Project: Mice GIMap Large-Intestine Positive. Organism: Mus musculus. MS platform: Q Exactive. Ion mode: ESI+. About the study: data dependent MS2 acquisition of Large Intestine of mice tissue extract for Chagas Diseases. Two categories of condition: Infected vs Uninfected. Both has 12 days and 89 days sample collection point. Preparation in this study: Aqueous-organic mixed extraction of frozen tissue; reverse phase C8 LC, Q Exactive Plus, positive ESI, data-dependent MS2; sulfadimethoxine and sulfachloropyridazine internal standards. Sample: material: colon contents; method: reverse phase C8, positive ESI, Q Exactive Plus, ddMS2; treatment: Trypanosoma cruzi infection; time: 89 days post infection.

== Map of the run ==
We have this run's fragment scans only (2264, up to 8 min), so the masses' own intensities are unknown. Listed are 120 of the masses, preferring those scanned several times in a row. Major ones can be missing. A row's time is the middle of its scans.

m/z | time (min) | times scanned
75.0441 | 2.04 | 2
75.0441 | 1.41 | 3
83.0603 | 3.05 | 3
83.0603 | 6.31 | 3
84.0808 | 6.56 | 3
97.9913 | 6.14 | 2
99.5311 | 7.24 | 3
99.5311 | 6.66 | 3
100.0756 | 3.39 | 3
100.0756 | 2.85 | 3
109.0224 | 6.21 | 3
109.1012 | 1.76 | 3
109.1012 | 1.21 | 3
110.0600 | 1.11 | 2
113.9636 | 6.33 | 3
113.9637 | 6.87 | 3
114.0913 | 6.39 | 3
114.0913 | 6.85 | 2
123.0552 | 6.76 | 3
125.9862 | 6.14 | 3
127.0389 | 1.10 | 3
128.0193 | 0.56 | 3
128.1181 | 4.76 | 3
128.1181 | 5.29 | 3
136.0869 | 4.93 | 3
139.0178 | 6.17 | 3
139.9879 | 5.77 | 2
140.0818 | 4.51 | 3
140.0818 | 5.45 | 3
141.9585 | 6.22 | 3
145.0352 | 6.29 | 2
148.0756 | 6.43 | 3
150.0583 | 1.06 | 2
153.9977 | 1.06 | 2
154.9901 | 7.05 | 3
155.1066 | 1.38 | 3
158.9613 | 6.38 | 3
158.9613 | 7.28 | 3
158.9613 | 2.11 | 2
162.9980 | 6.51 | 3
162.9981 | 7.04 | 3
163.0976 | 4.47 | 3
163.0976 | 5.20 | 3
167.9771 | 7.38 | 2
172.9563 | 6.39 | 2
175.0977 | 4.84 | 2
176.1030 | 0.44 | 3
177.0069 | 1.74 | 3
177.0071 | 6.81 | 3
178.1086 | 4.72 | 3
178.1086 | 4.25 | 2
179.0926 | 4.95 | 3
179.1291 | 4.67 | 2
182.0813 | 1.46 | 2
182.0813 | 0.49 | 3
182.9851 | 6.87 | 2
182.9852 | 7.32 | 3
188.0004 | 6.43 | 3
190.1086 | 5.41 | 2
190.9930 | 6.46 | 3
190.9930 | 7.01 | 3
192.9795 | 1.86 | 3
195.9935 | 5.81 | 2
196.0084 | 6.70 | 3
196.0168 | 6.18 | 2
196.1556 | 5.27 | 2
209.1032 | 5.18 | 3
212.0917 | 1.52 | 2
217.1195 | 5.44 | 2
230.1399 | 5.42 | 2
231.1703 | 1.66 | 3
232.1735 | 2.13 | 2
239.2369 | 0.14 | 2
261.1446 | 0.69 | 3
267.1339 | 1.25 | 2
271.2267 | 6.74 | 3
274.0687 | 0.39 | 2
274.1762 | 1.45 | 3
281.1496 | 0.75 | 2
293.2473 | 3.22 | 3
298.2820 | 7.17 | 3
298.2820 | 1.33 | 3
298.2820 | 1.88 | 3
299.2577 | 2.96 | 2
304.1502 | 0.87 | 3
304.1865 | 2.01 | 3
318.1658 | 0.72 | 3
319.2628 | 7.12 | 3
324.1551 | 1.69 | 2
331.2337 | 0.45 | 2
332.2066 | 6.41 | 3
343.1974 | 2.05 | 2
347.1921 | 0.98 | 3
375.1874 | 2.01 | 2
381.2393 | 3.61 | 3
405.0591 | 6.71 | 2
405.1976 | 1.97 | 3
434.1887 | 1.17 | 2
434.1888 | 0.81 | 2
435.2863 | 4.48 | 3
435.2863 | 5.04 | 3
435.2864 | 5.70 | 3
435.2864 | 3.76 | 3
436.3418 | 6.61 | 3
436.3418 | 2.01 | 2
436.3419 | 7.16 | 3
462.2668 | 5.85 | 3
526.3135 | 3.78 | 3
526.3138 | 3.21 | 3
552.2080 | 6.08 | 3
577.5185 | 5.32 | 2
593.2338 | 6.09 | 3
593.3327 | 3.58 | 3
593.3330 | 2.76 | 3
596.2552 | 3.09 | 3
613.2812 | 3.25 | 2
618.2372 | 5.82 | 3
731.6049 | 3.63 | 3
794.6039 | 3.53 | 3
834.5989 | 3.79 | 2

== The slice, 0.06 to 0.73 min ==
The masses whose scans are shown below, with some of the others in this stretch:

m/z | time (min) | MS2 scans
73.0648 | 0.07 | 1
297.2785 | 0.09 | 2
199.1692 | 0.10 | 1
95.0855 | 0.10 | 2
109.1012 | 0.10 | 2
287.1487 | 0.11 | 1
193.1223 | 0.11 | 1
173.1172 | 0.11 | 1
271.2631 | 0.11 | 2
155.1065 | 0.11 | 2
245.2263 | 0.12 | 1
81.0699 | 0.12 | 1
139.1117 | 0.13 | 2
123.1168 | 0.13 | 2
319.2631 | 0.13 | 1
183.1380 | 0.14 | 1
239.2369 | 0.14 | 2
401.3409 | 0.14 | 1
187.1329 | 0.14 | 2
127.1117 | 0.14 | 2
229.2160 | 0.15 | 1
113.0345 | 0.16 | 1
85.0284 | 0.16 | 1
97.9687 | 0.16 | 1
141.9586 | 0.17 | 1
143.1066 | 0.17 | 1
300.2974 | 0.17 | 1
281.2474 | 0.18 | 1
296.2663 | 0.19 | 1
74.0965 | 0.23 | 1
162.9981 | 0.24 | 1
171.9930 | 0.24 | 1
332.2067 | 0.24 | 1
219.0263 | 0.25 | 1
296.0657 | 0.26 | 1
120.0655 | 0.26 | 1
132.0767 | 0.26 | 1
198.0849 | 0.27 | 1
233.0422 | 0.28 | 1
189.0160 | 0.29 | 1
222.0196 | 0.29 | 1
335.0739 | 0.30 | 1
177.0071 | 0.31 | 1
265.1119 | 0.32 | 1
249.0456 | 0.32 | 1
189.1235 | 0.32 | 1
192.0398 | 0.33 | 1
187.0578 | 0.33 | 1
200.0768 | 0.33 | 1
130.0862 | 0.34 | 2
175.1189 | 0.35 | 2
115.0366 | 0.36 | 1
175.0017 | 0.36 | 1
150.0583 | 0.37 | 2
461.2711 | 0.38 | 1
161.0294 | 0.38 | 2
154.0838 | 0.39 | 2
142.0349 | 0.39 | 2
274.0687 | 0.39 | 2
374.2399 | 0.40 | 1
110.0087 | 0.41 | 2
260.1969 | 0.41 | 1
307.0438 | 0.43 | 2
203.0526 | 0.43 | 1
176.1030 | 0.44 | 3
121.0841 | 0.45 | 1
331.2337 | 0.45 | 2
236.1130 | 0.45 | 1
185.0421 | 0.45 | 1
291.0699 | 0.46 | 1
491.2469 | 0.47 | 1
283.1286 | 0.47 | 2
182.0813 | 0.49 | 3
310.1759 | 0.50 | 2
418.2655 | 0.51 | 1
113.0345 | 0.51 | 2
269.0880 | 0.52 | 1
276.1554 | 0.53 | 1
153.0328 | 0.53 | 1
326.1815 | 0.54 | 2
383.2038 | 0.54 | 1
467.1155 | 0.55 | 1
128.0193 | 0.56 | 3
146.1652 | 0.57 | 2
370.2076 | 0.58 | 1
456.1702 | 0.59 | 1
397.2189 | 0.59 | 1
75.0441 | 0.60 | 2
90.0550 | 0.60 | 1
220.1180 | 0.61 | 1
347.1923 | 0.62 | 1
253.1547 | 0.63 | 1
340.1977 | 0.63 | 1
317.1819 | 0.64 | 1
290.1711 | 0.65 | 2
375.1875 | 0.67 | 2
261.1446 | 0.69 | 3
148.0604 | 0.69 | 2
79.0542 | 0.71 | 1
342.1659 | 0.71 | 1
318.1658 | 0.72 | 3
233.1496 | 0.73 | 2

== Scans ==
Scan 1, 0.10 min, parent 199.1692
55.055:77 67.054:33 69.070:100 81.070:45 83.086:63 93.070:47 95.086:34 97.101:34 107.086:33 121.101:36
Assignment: Formula only (level 4): ion C12H23O2+; adduct uncertain.
Peak assignments:
- 55.055 = C4H7+ (C8H16O2 lost)
- 67.054 = C5H7+ (C7H16O2 lost)
- 69.070 = C5H9+ (C7H14O2 lost)
- 81.070 = C6H9+ (C6H14O2 lost)
- 83.086 = C6H11+ (C6H12O2 lost)
- 93.070 = C7H9+
- 95.086 = C7H11+ (C5H12O2 lost)
- 97.101 = C7H13+ (C5H10O2 lost)
- 107.086 = C8H11+
- 121.101 = C9H13+

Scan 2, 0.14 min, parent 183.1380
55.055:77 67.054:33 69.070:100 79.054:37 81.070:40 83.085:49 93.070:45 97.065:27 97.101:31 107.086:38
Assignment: Small ions: 107.086 C8H11+, 97.101 C7H13+, 97.065 C6H9O+, 93.070 C7H9+, 83.085 C6H11+, 81.070 C6H9+, 79.054 C6H7+, 69.070 C5H9+, 67.054 C5H7+, 55.055 C4H7+. No formula scored well. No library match.

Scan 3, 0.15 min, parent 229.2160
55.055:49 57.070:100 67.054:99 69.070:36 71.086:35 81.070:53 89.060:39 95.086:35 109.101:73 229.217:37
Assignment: Small ions: 89.060 C4H9O2+, 71.086 C5H11+, 69.070 C5H9+, 57.070 C4H9+, 55.055 C4H7+. No formula scored well. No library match.

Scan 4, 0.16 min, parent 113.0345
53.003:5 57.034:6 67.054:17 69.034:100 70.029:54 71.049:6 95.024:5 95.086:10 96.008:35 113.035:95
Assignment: Tentatively Uracil, O=c1cc[nH]c(=O)[nH]1 (C4H4N2O2, [M+H]+).

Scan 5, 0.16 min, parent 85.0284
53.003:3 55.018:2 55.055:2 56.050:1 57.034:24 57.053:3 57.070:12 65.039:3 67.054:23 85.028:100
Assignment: Ion formula C4H5O2+; adduct and structure open. Possibly formed in the source.

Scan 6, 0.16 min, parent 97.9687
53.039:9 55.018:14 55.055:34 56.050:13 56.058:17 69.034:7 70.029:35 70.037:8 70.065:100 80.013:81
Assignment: Reads as inorganic or metal-containing ion. A better scan would help confirm this.

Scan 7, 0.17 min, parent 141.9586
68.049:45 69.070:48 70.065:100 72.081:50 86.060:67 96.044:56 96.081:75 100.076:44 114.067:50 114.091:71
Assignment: Probably not a sample metabolite as such: iron adduct ion, FeC3H4NO2+. A better scan would help confirm this.

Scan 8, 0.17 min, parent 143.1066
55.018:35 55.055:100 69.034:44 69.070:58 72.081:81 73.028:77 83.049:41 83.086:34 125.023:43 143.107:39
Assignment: Neutral losses: C2H4O2 to 83.086. Small ions: 83.086 C6H11+, 83.049 C5H7O+, 73.028 C3H5O2+, 72.081 C4H10N+, 69.070 C5H9+, 69.034 C4H5O+, 55.055 C4H7+, 55.018 C3H3O+. No formula scored well. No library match.

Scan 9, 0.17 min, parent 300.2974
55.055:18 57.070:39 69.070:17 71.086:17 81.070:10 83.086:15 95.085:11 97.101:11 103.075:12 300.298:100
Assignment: Small ions: 97.101 C7H13+, 95.085 C7H11+, 83.086 C6H11+, 81.070 C6H9+, 71.086 C5H11+, 69.070 C5H9+, 57.070 C4H9+, 55.055 C4H7+. No formula scored well. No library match.

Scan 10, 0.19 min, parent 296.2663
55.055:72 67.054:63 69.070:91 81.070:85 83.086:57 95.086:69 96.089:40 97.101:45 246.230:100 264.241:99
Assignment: Ion formula C19H35O2+; adduct and structure open. The selected precursor is its M+1 isotope peak.

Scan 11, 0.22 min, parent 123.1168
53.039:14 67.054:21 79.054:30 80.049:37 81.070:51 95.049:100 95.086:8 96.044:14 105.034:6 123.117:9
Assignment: Ion formula C9H15+; adduct and structure open.

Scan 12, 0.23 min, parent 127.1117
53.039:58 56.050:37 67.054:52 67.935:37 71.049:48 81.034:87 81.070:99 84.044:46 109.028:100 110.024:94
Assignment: Neutral losses: C2H6O to 81.070, C4H8 to 71.049. Small ions: 81.070 C6H9+, 71.049 C4H7O+, 67.054 C5H7+, 56.050 C3H6N+, 53.039 C4H5+. No formula scored well. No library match.

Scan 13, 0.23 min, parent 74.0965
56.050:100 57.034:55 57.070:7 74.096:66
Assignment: Ion formula probably C4H12N+.

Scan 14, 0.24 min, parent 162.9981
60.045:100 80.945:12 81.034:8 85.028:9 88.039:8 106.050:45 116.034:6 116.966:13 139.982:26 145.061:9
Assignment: Reads as inorganic or metal-containing ion. A better scan would help confirm this.

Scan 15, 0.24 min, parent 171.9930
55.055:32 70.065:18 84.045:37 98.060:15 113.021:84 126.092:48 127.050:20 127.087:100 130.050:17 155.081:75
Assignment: Probably not a sample metabolite as such: iron adduct ion, FeC4H8N2O2+. A better scan would help confirm this.

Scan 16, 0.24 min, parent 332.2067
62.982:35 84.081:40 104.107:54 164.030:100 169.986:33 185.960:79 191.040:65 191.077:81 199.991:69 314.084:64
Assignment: Small ions: 104.107 C5H14NO+, 84.081 C5H10N+. No formula scored well. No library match.

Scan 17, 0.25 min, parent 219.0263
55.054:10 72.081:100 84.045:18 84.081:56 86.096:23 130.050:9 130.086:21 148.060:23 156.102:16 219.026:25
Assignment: Small ions: 130.050 C5H8NO3+, 84.045 C4H6NO+. No formula scored well. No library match.

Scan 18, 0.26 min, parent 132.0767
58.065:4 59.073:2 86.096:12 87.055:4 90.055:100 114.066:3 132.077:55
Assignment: Likely Creatine, CN(CC(=O)O)C(=N)N (C4H9N3O2, [M+H]+). Class: Carboxylic acids and derivatives.
Peak assignments:
- 87.055 = C3H7N2O+ (CH3NO lost)
- 90.055 = C3H8NO2+ (CH2N2 lost)
- 132.077 = C4H10N3O2+ precursor
Possible structures for C4H9N3O2 [M+H]+ (probability):
- 0.88 Creatine, CN(CC(=O)O)C(=N)N
- 0.12 other

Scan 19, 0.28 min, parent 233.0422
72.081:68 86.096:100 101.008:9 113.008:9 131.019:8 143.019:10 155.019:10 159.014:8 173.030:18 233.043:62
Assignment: Small ions: 72.081 C4H10N+. No formula scored well. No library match.

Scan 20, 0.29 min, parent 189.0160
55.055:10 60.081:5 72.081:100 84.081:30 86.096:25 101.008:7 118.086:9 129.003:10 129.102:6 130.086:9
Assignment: No formula scored well. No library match.

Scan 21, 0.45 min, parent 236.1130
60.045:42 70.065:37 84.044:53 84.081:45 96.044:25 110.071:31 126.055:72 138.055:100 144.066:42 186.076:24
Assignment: [M+H]+ of C9H17NO6; a weak lead is Methyl 2-acetamido-2-deoxy-glucopyranoside, COC1OC(CO)C(O)C(O)C1NC(C)=O or something close to it. Class: Organooxygen compounds.
Peak assignments:
- 60.045 = C2H6NO+ (C7H12O5 lost)
- 70.065 = C4H8N+ (C5H10O6 lost)
- 84.044 = C4H6NO+ (C5H12O5 lost)
- 84.081 = C5H10N+ (C4H8O6 lost)
- 96.044 = C5H6NO+
- 126.055 = C6H8NO2+
- 138.055 = C7H8NO2+
- 144.066 = C6H10NO3+ (C3H8O3 lost)
- 186.076 = C8H12NO4+
Possible structures for C9H17NO6 [M+H]+ (probability):
- 0.21 Methyl 2-acetamido-2-deoxy-glucopyranoside, COC1OC(CO)C(O)C(O)C1NC(C)=O
- 0.03 COC1C(O)C(CO)OC(O)C1NC(C)=O
- 0.76 other

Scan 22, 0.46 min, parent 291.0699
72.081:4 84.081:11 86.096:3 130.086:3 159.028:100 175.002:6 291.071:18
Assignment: Likely Inosine, O=c1nc[nH]c2c1ncn2C1OC(CO)C(O)C1O (C10H12N4O5, [M+Na]+). Class: Purine nucleosides.
Peak assignments:
- 72.081 = C4H10N+
- 84.081 = C5H10N+
- 159.028 = C5H4N4NaO+ (C5H8O4 lost)
- 291.071 = C10H12N4NaO5+ precursor
Possible structures for C10H12N4O5 [M+Na]+ (probability):
- 0.81 Inosine, O=c1nc[nH]c2c1ncn2C1OC(CO)C(O)C1O
- 0.19 other

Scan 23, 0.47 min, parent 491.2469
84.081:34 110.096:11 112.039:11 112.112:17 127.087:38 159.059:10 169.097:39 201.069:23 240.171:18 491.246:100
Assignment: Small ions: 169.097 C8H13N2O2+, 127.087 C6H11N2O+, 112.112 C7H14N+, 112.039 C5H6NO2+, 110.096 C7H12N+, 84.081 C5H10N+. Candidate ion formulas, none certain: C28H35N4O2S+, score 0.13. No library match.

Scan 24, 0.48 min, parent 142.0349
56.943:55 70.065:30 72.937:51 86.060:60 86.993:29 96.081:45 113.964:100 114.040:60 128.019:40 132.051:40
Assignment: Neutral losses: CO to 114.040. No formula scored well. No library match.

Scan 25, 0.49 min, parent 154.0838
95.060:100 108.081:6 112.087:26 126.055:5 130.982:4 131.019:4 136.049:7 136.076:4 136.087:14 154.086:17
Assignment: Ion formula C6H13NNaO2+; adduct and structure open. This ion alone may not settle the call. Much of the strong signal is not assigned to this ion.

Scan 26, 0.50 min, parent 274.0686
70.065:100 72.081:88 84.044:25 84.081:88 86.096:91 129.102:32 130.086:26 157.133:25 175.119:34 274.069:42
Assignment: Appears at about the same time as scan 21, and together they fit one molecule, C9H17NO6, as [M+H]+ there and [M+K]+ here. [M+K]+ of C9H17NO6; a weak lead is Methyl 2-acetamido-2-deoxy-glucopyranoside, COC1OC(CO)C(O)C(O)C1NC(C)=O or something close to it. Class: Organooxygen compounds. This ion alone may not settle the call.
Peak assignments:
- 70.065 = C4H8N+
- 72.081 = C4H10N+
- 84.044 = C4H6NO+ (C5H11KO5 lost)
- 84.081 = C5H10N+ (C4H7KO6 lost)
- 86.096 = C5H12N+ (C4H5KO6 lost)
- 130.086 = C6H12NO2+ (C3H5KO4 lost)
- 274.069 = C9H17KNO6+ precursor

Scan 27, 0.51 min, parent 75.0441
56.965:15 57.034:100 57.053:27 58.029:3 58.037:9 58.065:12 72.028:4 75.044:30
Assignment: Likely formula C3H6O2 ([M+H]+, ion C3H7O2+).
Peak assignments:
- 57.034 = C3H5O+ (H2O lost)
- 75.044 = C3H7O2+ precursor
Possible structures (probability):
- 0.20 propionate, CCC(=O)O as [M+H]+
- 0.13 Reuterin, O=CCCO as [M+H]+
- 0.11 Hydroxyacetone, CC(=O)CO as [M+H]+
- 0.05 Glycerol, OCC(O)CO as [M+H-H2O]+
- 0.51 other

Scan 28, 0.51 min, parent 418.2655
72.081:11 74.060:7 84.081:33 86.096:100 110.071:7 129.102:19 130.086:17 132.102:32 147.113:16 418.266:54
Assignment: Likely formula C18H35N5O6 ([M+H]+, ion C18H36N5O6+). Class: Polypeptides.
Peak assignments:
- 72.081 = C4H10N+
- 74.060 = C3H8NO+
- 84.081 = C5H10N+
- 86.096 = C5H12N+
- 110.071 = C5H8N3+
- 129.102 = C6H13N2O+
- 130.086 = C6H12NO2+
- 132.102 = C6H14NO2+
- 147.113 = C6H15N2O2+
- 418.266 = C18H36N5O6+ precursor

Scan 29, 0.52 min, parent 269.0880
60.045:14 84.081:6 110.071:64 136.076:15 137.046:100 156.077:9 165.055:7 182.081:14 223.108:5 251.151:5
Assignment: Elutes with scan 22, and the two masses fit one molecule, C10H12N4O5, as [M+Na]+ there and [M+H]+ here. Likely Inosine, O=c1nc[nH]c2c1ncn2C1OC(CO)C(O)C1O (C10H12N4O5, [M+H]+). Class: Purine nucleosides.
Peak assignments:
- 60.045 = C2H6NO+
- 84.081 = C5H10N+ (C5H3N3O5 lost)
- 110.071 = C5H8N3+ (C5H5NO5 lost)
- 136.076 = C8H10NO+ (C2H3N3O4 lost)
- 137.046 = C5H5N4O+ (*n1cnc2c(=O)nc[nH]c21)
- 156.077 = C6H10N3O2+ (C4H3NO3 lost)
- 182.081 = C9H12NO3+ (CHN3O2 lost)
Possible structures for C10H12N4O5 [M+H]+ (probability):
- 0.78 Inosine, O=c1nc[nH]c2c1ncn2C1OC(CO)C(O)C1O
- 0.04 Allopurinol riboside, OCC1OC(n2ncc3c(O)ncnc32)C(O)C1O
- 0.18 other

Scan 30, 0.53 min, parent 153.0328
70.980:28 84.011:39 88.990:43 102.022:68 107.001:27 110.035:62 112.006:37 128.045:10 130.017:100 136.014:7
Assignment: Probably not a sample metabolite as such: magnesium adduct ion, MgC5H9N2S+.

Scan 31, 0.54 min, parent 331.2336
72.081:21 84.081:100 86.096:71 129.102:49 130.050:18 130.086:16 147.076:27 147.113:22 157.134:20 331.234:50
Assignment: [M+H]+ of C15H30N4O4; a weak lead is Lys-Ala-Leu, CC(C)CC(NC(=O)C(C)NC(=O)C(N)CCCCN)C(=O)O or something close to it. Class: Polypeptides.
Peak assignments:
- 72.081 = C4H10N+
- 84.081 = C5H10N+
- 86.096 = C5H12N+
- 129.102 = C6H13N2O+
- 130.050 = C5H8NO3+
- 130.086 = C6H12NO2+
- 147.076 = C5H11N2O3+ (C10H20N2O lost)
- 147.113 = C6H15N2O2+ (C9H16N2O2 lost)
- 157.134 = C8H17N2O+ (C7H14N2O3 lost)
- 331.234 = C15H31N4O4+ precursor

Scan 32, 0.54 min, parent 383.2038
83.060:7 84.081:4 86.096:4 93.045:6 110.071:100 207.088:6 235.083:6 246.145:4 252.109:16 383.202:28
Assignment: [M+H]+ of C16H26N6O5; a weak lead is CC(C)CC(NC(=O)C(CC(N)=O)NC(=O)C(N)Cc1cnc[nH]1)C(=O)O or something close to it. Class: Polypeptides.
Peak assignments:
- 83.060 = C4H7N2+
- 86.096 = C5H12N+
- 93.045 = C5H5N2+
- 110.071 = C5H8N3+
- 207.088 = C9H11N4O2+ (C7H16N2O3 lost)
- 235.083 = C10H11N4O3+ (C6H16N2O2 lost)
- 252.109 = C10H14N5O3+ (C6H13NO2 lost)
- 383.202 = C16H27N6O5+ precursor

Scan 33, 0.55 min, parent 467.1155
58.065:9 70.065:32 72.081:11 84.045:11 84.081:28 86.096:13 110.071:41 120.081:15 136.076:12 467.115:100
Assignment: Small ions: 136.076 C8H10NO+, 120.081 C8H10N+, 110.071 C5H8N3+, 86.096 C5H12N+, 84.081 C5H10N+, 84.045 C4H6NO+, 72.081 C4H10N+, 70.065 C4H8N+, 58.065 C3H8N+. No formula scored well. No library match.

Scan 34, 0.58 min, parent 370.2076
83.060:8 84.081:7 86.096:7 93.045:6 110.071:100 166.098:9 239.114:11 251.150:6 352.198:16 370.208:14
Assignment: [M+H]+ of C16H27N5O5; a weak lead is CC(C)CC(N)C(=O)NC(C(=O)NC(Cc1cnc[nH]1)C(=O)O)C(C)O or something close to it. Class: Polypeptides.
Peak assignments:
- 83.060 = C4H7N2+
- 84.081 = C5H10N+
- 86.096 = C5H12N+
- 93.045 = C5H5N2+
- 110.071 = C5H8N3+
- 166.098 = C8H12N3O+
- 239.114 = C10H15N4O3+ (C6H13NO2 lost)
- 251.150 = C12H19N4O2+ (C4H9NO3 lost)
- 352.198 = C16H26N5O4+ (H2O lost)
- 370.208 = C16H28N5O5+ precursor

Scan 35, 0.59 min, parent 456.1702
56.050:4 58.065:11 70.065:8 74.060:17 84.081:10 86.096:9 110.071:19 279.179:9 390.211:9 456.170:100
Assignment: Likely formula C17H31N5O4S2 ([M+Na]+, ion C17H31N5NaO4S2+). This ion alone may not settle the call.
Peak assignments:
- 56.050 = C3H6N+
- 58.065 = C3H8N+
- 70.065 = C4H8N+
- 74.060 = C3H8NO+
- 84.081 = C5H10N+
- 86.096 = C5H12N+
- 110.071 = C5H8N3+
- 279.179 = C12H24N4NaO2+ (C5H7NO2S2 lost)
- 390.211 = C17H29N5NaO4+ (H2S2 lost)
- 456.170 = C17H31N5NaO4S2+ precursor

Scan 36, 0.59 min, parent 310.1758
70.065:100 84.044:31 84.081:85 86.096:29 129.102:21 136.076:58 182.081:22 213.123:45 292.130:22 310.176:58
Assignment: [M+H]+ of C15H23N3O4; a weak lead is Pro-Pro-Pro, O=C(O)C1CCCN1C(=O)C1CCCN1C(=O)C1CCCN1 or something close to it. Class: Polypeptides.
Peak assignments:
- 70.065 = C4H8N+
- 84.044 = C4H6NO+
- 84.081 = C5H10N+
- 86.096 = C5H12N+
- 129.102 = C6H13N2O+ (C9H11NO3 lost)
- 136.076 = C8H10NO+ (C7H14N2O3 lost)
- 182.081 = C9H12NO3+ (C6H12N2O lost)
- 213.123 = C10H17N2O3+ (C5H7NO lost)
- 310.176 = C15H24N3O4+ precursor

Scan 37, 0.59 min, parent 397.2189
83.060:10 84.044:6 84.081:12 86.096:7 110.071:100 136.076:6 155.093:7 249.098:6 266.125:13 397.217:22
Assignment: [M+H]+ of C17H28N6O5; a weak lead is CC(C)CC(NC(=O)C(CCC(N)=O)NC(=O)C(N)Cc1cnc[nH]1)C(=O)O or something close to it. Class: Polypeptides.
Peak assignments:
- 83.060 = C4H7N2+
- 84.044 = C4H6NO+
- 84.081 = C5H10N+
- 86.096 = C5H12N+
- 110.071 = C5H8N3+
- 136.076 = C8H10NO+
- 155.093 = C6H11N4O+
- 249.098 = C11H13N4O3+ (C6H16N2O2 lost)
- 266.125 = C11H16N5O3+ (C6H13NO2 lost)
- 397.217 = C17H29N6O5+ precursor

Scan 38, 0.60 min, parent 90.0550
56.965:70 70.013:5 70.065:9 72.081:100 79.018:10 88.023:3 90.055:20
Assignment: Ion formula C3H8NO2+; adduct and structure open. Possibly formed in the source. Much of the strong signal is not assigned to this ion.

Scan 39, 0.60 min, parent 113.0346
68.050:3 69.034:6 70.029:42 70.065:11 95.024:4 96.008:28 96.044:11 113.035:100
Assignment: [M+H]+ of C4H4N2O2; a weak lead is Uracil, O=c1cc[nH]c(=O)[nH]1 or something close to it. Class: Diazines.
Peak assignments:
- 70.029 = C3H4NO+ (HNCO lost)
- 95.024 = C4H3N2O+ (H2O lost)
- 96.008 = C4H2NO2+ (NH3 lost)
- 113.035 = C4H5N2O2+ precursor
Possible structures for C4H4N2O2 [M+H]+ (probability):
- 0.44 Uracil, O=c1cc[nH]c(=O)[nH]1
- 0.56 other

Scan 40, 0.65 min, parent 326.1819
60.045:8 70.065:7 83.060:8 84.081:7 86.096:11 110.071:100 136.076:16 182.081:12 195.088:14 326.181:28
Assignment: Likely formula C14H23N5O4 ([M+H]+, ion C14H24N5O4+). Class: Polypeptides.
Peak assignments:
- 60.045 = C2H6NO+
- 70.065 = C4H8N+
- 83.060 = C4H7N2+
- 84.081 = C5H10N+
- 86.096 = C5H12N+
- 110.071 = C5H8N3+
- 136.076 = C8H10NO+ (C6H14N4O3 lost)
- 182.081 = C9H12NO3+ (C5H12N4O lost)
- 195.088 = C8H11N4O2+ (C6H13NO2 lost)
- 326.181 = C14H24N5O4+ precursor
Possible structures for C14H23N5O4 [M+H]+ (probability):
- 0.06 CC(C)CC(NC(=O)CNC(=O)C(N)Cc1cnc[nH]1)C(=O)O
- 0.05 CCC(C)C(NC(=O)CNC(=O)C(N)Cc1cnc[nH]1)C(=O)O
- 0.89 other

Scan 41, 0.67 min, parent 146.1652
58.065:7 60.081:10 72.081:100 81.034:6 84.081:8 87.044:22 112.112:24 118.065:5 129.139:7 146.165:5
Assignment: Likely spermidine, NCCCCNCCCN (C7H19N3, [M+H]+).
Peak assignments:
- 58.065 = C3H8N+ (C4H12N2 lost)
- 60.081 = C3H10N+ (C4H10N2 lost)
- 72.081 = C4H10N+ (*CCCCN)
- 129.139 = C7H17N2+ (NH3 lost)
- 146.165 = C7H20N3+ precursor
Possible structures for C7H19N3 [M+H]+ (probability):
- 0.89 spermidine, NCCCCNCCCN
- 0.11 other

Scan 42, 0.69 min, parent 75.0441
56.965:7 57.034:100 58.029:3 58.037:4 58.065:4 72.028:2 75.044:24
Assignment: Likely formula C3H6O2 ([M+H]+, ion C3H7O2+).
Peak assignments:
- 57.034 = C3H5O+ (H2O lost)
- 75.044 = C3H7O2+ precursor
Possible structures (probability):
- 0.21 propionate, CCC(=O)O as [M+H]+
- 0.13 Reuterin, O=CCCO as [M+H]+
- 0.11 Hydroxyacetone, CC(=O)CO as [M+H]+
- 0.05 Glycerol, OCC(O)CO as [M+H-H2O]+
- 0.50 other

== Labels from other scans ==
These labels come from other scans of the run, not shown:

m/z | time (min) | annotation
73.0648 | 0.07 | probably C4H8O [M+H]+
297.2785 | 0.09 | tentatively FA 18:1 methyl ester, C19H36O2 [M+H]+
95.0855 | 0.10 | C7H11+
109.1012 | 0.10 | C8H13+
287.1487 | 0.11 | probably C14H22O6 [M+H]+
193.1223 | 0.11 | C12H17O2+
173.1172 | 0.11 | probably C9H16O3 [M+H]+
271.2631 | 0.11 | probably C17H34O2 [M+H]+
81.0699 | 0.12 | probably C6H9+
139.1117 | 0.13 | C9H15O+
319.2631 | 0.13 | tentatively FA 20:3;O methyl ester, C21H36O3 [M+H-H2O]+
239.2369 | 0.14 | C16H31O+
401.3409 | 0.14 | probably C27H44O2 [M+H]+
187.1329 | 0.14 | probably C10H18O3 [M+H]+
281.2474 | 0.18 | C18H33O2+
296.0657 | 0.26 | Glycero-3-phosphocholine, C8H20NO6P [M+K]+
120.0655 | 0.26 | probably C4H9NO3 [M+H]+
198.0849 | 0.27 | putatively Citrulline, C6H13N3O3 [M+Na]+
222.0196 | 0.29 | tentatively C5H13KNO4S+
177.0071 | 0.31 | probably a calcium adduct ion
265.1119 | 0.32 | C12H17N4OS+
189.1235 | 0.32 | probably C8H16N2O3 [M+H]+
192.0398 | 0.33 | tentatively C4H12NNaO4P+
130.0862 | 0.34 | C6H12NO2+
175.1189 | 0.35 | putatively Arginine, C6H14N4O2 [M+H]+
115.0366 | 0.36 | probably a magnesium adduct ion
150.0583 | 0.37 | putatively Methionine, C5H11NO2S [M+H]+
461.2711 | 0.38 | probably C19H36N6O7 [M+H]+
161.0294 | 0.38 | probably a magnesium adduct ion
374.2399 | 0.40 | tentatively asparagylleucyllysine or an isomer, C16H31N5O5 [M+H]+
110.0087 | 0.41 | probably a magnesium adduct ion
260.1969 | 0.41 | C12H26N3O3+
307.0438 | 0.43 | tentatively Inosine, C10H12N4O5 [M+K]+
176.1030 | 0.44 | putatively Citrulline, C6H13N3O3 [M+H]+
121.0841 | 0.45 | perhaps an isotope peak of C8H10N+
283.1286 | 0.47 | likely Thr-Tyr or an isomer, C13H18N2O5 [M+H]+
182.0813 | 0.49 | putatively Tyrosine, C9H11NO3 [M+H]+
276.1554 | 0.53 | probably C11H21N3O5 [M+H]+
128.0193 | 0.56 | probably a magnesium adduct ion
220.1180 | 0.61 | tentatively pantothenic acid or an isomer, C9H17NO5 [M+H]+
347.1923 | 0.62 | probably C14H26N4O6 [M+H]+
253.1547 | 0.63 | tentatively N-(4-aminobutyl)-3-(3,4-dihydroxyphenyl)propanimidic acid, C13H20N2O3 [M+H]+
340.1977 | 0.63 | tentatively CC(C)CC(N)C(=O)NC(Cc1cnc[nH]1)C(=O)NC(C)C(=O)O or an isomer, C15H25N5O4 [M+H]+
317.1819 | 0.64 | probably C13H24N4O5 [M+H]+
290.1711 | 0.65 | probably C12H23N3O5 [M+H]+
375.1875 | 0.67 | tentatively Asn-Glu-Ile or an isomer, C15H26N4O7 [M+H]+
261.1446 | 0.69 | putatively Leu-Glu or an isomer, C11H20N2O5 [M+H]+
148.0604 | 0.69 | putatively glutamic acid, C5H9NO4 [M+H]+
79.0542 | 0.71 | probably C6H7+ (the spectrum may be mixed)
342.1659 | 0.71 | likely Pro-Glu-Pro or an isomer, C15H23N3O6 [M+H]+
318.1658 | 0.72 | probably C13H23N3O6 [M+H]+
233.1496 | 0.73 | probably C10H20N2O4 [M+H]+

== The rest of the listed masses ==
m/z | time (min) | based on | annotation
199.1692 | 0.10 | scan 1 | C12H23O2+
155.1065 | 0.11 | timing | probably [M+H-H2O]+ of the molecule that gives 173.1172 (C9H16O3)
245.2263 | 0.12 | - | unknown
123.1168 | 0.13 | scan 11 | probably C9H15+
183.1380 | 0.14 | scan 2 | unknown
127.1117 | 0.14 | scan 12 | unknown
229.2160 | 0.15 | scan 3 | unknown
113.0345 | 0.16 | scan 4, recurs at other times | tentatively Uracil, C4H4N2O2 [M+H]+ (perhaps background, or a peak's tail)
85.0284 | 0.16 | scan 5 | probably C4H5O2+
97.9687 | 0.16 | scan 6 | probably an inorganic or metal-containing ion
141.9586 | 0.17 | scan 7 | probably an iron adduct ion
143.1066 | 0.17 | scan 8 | unknown
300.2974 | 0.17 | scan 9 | unknown
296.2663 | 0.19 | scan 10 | perhaps an isotope peak of C19H35O2+
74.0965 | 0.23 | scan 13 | tentatively C4H12N+
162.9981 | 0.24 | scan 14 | probably an inorganic or metal-containing ion
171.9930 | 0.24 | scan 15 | probably an iron adduct ion
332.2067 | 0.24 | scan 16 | unknown
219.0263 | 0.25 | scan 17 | unknown
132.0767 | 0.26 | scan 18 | likely Creatine, C4H9N3O2 [M+H]+
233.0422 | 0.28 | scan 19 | unknown
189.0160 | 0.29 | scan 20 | unknown
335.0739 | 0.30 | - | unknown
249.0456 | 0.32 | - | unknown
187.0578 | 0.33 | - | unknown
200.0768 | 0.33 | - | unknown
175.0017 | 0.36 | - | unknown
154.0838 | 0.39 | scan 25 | probably C6H13NNaO2+ (the spectrum may be mixed)
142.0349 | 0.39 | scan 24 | unknown
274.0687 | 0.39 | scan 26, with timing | probably [M+K]+ of the molecule that gives 236.1130 (tentatively Methyl 2-acetamido-2-deoxy-glucopyranoside or an isomer)
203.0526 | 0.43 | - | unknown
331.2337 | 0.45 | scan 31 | tentatively Lys-Ala-Leu or an isomer, C15H30N4O4 [M+H]+
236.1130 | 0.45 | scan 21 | tentatively Methyl 2-acetamido-2-deoxy-glucopyranoside or an isomer, C9H17NO6 [M+H]+
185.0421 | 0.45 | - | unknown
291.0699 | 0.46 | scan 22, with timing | probably [M+Na]+ of the molecule that gives 269.0880 (likely Inosine)
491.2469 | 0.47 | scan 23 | unknown
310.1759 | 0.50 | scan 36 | tentatively Pro-Pro-Pro or an isomer, C15H23N3O4 [M+H]+
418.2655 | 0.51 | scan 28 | probably C18H35N5O6 [M+H]+
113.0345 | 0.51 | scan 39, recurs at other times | tentatively Uracil or an isomer, C4H4N2O2 [M+H]+ (perhaps background, or a peak's tail)
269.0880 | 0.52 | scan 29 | likely Inosine, C10H12N4O5 [M+H]+
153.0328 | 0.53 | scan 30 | probably a magnesium adduct ion
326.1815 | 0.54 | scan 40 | probably C14H23N5O4 [M+H]+
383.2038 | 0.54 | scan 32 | tentatively CC(C)CC(NC(=O)C(CC(N)=O)NC(=O)C(N)Cc1cnc[nH]1)C(=O)O or an isomer, C16H26N6O5 [M+H]+
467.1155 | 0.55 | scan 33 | unknown
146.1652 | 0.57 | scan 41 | likely spermidine, C7H19N3 [M+H]+
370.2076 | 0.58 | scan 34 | tentatively CC(C)CC(N)C(=O)NC(C(=O)NC(Cc1cnc[nH]1)C(=O)O)C(C)O or an isomer, C16H27N5O5 [M+H]+
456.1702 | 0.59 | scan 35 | probably C17H31N5O4S2 [M+Na]+
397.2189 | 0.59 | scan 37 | tentatively CC(C)CC(NC(=O)C(CCC(N)=O)NC(=O)C(N)Cc1cnc[nH]1)C(=O)O or an isomer, C17H28N6O5 [M+H]+
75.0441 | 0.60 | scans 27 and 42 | probably C3H6O2 [M+H]+
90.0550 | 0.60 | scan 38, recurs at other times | probably C3H8NO2+ (the spectrum may be mixed) (perhaps background, or a peak's tail)

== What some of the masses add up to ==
- At 0.11 min, 2 masses probably come from one molecule, C9H16O3: 173.1172 [M+H]+ and 155.1065 [M+H-H2O]+.
- At 0.45 min, 2 masses probably come from one molecule, tentatively Methyl 2-acetamido-2-deoxy-glucopyranoside or an isomer (C9H17NO6): 236.1130 [M+H]+ and 274.0687 [M+K]+.
- At 0.52 min, 2 masses probably come from one molecule, likely Inosine (C10H12N4O5): 269.0880 [M+H]+ and 291.0699 [M+Na]+.